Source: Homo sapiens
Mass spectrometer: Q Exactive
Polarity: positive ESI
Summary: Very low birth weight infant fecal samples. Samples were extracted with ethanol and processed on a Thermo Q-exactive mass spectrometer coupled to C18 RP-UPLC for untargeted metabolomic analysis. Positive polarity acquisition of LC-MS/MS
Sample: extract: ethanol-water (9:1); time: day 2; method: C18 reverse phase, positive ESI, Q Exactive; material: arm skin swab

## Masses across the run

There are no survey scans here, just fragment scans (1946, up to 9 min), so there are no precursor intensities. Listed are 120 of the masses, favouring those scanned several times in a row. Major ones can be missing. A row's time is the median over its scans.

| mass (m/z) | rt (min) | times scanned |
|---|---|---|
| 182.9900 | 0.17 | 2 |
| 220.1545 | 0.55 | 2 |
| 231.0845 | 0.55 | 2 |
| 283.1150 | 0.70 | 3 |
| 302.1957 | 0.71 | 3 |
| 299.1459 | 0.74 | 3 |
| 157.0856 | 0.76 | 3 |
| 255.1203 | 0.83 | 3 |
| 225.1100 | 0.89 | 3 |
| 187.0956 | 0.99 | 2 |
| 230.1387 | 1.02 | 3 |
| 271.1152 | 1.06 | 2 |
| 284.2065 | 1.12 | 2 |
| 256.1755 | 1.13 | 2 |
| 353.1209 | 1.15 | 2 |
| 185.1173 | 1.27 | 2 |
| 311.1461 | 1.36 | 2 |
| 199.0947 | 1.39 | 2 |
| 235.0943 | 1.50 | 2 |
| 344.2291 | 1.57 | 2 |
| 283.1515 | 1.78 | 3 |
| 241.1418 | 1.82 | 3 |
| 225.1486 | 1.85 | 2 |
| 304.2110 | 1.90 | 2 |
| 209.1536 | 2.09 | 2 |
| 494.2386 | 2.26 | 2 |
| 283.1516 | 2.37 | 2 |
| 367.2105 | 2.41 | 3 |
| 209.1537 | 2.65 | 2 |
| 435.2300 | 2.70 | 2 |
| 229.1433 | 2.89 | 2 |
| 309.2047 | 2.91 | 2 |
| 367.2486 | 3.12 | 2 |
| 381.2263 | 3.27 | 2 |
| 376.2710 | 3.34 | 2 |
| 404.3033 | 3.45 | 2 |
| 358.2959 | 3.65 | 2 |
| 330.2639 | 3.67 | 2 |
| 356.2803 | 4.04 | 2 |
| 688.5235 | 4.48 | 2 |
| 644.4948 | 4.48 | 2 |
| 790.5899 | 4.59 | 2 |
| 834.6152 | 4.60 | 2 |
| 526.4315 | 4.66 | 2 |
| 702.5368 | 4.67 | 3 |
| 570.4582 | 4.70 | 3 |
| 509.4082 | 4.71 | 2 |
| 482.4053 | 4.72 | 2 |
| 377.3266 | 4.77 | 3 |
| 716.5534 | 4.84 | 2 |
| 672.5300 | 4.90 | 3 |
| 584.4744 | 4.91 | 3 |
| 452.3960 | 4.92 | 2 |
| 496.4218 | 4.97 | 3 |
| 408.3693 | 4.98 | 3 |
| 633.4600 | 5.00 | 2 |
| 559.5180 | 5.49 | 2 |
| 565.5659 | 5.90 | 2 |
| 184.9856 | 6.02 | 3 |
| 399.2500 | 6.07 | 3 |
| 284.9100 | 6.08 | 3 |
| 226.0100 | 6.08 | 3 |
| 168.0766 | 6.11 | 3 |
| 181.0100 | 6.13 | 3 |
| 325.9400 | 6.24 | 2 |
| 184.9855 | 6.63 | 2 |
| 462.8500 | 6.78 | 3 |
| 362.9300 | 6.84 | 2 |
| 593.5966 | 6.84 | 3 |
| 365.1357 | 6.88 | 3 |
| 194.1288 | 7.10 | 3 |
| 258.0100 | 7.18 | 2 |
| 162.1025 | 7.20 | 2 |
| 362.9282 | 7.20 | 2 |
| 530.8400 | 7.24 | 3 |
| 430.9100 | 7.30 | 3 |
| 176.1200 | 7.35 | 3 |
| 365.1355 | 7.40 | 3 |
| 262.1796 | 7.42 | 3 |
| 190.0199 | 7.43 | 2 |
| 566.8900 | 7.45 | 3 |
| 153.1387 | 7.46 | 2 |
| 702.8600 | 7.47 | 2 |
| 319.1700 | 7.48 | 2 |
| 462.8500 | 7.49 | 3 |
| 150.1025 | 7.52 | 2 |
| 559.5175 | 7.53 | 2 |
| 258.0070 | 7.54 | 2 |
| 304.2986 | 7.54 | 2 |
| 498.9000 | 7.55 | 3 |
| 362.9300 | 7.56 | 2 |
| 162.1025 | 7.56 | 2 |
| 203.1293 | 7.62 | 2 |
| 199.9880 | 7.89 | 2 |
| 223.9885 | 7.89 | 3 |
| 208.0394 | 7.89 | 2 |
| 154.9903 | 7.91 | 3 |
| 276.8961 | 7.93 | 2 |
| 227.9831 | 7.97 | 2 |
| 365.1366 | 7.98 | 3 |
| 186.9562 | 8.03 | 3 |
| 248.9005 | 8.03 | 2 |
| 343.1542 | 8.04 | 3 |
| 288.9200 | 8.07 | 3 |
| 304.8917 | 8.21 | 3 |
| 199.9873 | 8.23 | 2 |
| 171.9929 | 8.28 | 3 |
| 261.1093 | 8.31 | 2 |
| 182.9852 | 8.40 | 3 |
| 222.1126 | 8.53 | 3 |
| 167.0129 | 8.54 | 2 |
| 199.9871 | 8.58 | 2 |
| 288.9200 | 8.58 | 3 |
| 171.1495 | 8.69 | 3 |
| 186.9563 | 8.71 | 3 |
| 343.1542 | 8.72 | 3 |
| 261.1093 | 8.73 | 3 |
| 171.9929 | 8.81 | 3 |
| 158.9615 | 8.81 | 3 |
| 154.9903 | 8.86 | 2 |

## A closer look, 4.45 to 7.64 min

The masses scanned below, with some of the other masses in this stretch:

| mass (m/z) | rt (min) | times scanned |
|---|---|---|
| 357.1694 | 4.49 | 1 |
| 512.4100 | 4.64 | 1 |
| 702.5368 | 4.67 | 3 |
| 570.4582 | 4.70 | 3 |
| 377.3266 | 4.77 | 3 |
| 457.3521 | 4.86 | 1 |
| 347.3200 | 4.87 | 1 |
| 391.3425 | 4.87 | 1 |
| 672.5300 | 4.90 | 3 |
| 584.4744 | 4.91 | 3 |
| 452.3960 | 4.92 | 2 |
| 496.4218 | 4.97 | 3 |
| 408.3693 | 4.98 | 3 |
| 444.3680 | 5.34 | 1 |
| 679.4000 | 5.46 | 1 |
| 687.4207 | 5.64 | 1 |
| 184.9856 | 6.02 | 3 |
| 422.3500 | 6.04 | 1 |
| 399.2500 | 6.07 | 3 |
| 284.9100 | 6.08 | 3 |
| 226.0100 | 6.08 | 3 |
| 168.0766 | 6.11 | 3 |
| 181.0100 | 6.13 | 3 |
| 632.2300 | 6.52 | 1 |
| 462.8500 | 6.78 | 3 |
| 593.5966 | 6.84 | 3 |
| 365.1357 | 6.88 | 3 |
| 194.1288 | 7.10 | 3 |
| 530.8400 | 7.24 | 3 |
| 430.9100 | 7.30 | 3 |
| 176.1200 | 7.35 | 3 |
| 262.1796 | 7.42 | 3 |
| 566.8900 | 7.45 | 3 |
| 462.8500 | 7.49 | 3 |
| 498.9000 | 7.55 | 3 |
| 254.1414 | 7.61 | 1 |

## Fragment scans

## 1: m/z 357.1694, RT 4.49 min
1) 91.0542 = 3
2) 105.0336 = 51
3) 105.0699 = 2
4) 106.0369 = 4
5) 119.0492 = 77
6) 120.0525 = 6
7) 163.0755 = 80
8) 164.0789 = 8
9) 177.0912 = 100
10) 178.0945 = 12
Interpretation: C21H25O5+; most likely C21H24O5 as [M+H]+. No structure assigned. Class: Benzene and substituted derivatives.
Fragment ions: 177.0912 C11H13O2+ | 163.0755 C10H11O2+ | 119.0492 C8H7O+ | 105.0336 C7H5O+

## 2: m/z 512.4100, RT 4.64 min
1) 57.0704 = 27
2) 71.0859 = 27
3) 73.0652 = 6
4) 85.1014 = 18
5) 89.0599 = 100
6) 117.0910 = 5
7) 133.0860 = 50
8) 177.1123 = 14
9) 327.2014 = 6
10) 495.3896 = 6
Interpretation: Level 4: C33H50O3 | [M+NH4]+.
Fragment ions: 117.0910 C6H13O2+ | 85.1014 C6H13+ | 73.0652 C4H9O+ | 71.0859 C5H11+ | 57.0704 C4H9+

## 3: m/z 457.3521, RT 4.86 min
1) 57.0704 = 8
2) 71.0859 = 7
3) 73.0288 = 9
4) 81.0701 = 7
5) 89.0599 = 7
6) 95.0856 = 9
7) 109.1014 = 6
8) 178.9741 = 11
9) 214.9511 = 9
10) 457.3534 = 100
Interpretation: By mass alone: 109.1014 C8H13+, 95.0856 C7H11+, 89.0599 C4H9O2+, 81.0701 C6H9+, 73.0288 C3H5O2+, 71.0859 C5H11+, 57.0704 C4H9+. Commonly read as 89.0599 (polyethylene glycol unit), though other structures fit.

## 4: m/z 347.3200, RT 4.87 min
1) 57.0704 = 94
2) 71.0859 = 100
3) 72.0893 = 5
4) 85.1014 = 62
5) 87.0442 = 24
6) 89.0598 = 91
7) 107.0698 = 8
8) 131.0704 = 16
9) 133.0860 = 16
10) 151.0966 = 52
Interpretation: By mass alone: 107.0698 C4H11O3+, 89.0598 C4H9O2+, 87.0442 C4H7O2+, 85.1014 C6H13+, 71.0859 C5H11+, 57.0704 C4H9+. Commonly read as 89.0598 (polyethylene glycol unit), though other structures fit.

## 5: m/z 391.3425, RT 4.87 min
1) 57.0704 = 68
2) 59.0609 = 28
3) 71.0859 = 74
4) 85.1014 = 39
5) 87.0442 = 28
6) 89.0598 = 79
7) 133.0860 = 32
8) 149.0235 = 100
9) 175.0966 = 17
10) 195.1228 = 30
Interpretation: C22H47O5+; most likely C22H46O5 as [M+H]+. No structure assigned. Class: Organooxygen compounds.
Fragment ions: 195.1228 C8H19O5+ | 175.0966 C8H15O4+ | 87.0442 C4H7O2+ | 85.1014 C6H13+ | 71.0859 C5H11+ | 57.0704 C4H9+
Structure candidates for C22H46O5 [M+H]+, most likely first: 2-[2-[2-(2-tetradecoxyethoxy)ethoxy]ethoxy]ethanol, CCCCCCCCCCCCCCOCCOCCOCCOCCO, p=46% | none of these, p=54%

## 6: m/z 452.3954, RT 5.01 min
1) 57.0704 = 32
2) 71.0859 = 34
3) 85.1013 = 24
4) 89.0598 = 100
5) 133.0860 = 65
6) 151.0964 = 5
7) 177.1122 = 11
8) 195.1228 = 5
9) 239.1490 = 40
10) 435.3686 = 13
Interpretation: [M+NH4]+ of C24H50O6; a weak lead is CCCCCCCCCCCCCCOCCOCCOCCOCCOCCO or something close to it. Class: Organooxygen compounds.
Fragment ions: 435.3686 C24H51O6+ (NH3 lost) | 239.1490 C10H23O6+ | 195.1228 C8H19O5+ | 151.0964 C6H15O4+ | 85.1013 C6H13+ | 71.0859 C5H11+ | 57.0704 C4H9+

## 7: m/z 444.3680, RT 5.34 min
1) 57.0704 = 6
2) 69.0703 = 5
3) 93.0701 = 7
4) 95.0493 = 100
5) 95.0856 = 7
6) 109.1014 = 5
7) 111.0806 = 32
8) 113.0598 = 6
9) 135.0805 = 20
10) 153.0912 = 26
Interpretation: Ion formula C23H51NNaO5+; adduct and structure open. Another ion of the same compound would help confirm this.
Fragment ions: 153.0912 C9H13O2+ | 135.0805 C9H11O+ | 113.0598 C6H9O2+ | 111.0806 C7H11O+ | 109.1014 C8H13+ | 95.0856 C7H11+ | 95.0493 C6H7O+ | 93.0701 C7H9+ | 69.0703 C5H9+ | 57.0704 C4H9+

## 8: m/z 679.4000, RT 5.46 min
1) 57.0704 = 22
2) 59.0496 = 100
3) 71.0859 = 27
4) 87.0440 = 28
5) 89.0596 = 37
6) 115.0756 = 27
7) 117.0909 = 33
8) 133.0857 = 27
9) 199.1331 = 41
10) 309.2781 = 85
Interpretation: By mass alone: 89.0596 C4H9O2+, 87.0440 C4H7O2+, 71.0859 C5H11+, 59.0496 C3H7O+, 57.0704 C4H9+. Commonly read as 89.0596 (polyethylene glycol unit), though other structures fit.

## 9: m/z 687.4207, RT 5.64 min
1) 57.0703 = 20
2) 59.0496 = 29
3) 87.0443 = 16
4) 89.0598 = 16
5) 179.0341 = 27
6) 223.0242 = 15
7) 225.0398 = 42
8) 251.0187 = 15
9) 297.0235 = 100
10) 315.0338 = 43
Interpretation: Formula candidates: C36H64O10P+, score 0.09. By mass alone: 89.0598 C4H9O2+, 87.0443 C4H7O2+, 59.0496 C3H7O+, 57.0703 C4H9+. Commonly read as 89.0598 (polyethylene glycol unit), though other structures fit.

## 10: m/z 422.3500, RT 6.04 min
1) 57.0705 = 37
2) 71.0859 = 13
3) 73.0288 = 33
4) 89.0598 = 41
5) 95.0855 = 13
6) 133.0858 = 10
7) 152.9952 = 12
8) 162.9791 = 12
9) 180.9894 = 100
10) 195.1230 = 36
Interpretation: By mass alone: 95.0855 C7H11+, 89.0598 C4H9O2+, 73.0288 C3H5O2+, 71.0859 C5H11+, 57.0705 C4H9+. Commonly read as 89.0598 (polyethylene glycol unit), though other structures fit.

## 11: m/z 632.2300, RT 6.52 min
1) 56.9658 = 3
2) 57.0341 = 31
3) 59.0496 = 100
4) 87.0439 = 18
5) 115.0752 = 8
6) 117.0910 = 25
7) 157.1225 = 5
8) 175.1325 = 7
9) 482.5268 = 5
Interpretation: Formula candidates: C38H34NO8+, score 0.10. By mass alone: 87.0439 C4H7O2+, 59.0496 C3H7O+, 57.0341 C3H5O+.

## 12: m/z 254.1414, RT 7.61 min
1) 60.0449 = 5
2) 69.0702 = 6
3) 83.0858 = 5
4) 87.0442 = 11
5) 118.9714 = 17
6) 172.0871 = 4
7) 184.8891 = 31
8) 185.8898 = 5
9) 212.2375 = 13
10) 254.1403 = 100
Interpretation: By mass alone: 83.0858 C6H11+, 69.0702 C5H9+, 60.0449 C2H6NO+.

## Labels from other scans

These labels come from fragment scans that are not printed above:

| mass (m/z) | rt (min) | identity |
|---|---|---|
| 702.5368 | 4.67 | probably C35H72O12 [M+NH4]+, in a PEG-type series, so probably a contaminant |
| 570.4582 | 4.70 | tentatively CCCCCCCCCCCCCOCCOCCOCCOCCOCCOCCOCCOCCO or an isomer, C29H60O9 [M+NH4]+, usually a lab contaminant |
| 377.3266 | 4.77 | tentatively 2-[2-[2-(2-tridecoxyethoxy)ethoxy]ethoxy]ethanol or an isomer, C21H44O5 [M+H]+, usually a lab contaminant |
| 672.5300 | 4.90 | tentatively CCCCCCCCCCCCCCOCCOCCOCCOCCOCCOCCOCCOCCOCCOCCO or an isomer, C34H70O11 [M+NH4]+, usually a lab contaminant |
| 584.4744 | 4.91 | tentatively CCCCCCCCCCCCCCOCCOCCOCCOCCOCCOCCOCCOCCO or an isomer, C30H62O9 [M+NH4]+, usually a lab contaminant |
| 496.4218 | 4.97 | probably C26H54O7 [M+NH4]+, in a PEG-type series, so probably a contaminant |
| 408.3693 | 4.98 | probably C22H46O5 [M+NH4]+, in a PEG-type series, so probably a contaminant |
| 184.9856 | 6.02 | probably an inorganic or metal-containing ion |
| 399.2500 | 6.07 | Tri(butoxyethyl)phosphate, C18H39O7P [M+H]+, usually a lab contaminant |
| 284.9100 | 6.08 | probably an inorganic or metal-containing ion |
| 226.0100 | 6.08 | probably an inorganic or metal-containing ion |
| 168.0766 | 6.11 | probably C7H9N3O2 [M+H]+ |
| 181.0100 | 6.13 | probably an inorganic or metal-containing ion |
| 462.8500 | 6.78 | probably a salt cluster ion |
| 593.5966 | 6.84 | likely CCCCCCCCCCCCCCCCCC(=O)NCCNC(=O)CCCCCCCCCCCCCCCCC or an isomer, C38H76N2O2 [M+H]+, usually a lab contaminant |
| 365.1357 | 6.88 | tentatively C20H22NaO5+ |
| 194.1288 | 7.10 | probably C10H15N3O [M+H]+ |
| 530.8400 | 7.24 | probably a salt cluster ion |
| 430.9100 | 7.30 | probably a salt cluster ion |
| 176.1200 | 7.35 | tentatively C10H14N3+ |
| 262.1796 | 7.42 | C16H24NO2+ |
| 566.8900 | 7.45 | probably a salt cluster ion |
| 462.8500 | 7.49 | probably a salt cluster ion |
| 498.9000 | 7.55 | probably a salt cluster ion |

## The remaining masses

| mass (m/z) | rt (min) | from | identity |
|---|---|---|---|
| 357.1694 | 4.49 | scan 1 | probably C21H24O5 [M+H]+ |
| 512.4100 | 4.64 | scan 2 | probably C33H50O3 [M+NH4]+ |
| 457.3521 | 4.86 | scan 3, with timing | probably [M+Na]+ of the molecule that gives 452.3960 (tentatively CCCCCCCCCCCCCCOCCOCCOCCOCCOCCO or an isomer), usually a lab contaminant |
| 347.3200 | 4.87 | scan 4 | not assigned |
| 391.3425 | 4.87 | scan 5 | probably C22H46O5 [M+H]+ |
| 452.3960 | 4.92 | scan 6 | tentatively CCCCCCCCCCCCCCOCCOCCOCCOCCOCCO or an isomer, C24H50O6 [M+NH4]+, usually a lab contaminant |
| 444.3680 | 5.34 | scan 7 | probably C23H51NNaO5+ |
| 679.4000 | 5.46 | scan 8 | not assigned |
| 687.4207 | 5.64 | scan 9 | not assigned |
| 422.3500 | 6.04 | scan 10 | not assigned |
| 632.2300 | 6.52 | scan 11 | not assigned |
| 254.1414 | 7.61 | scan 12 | not assigned |

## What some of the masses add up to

- At 4.92 min, 2 masses probably come from one molecule, tentatively CCCCCCCCCCCCCCOCCOCCOCCOCCOCCO or an isomer (C24H50O6), usually a lab contaminant: 452.3960 [M+NH4]+ and 457.3521 [M+Na]+.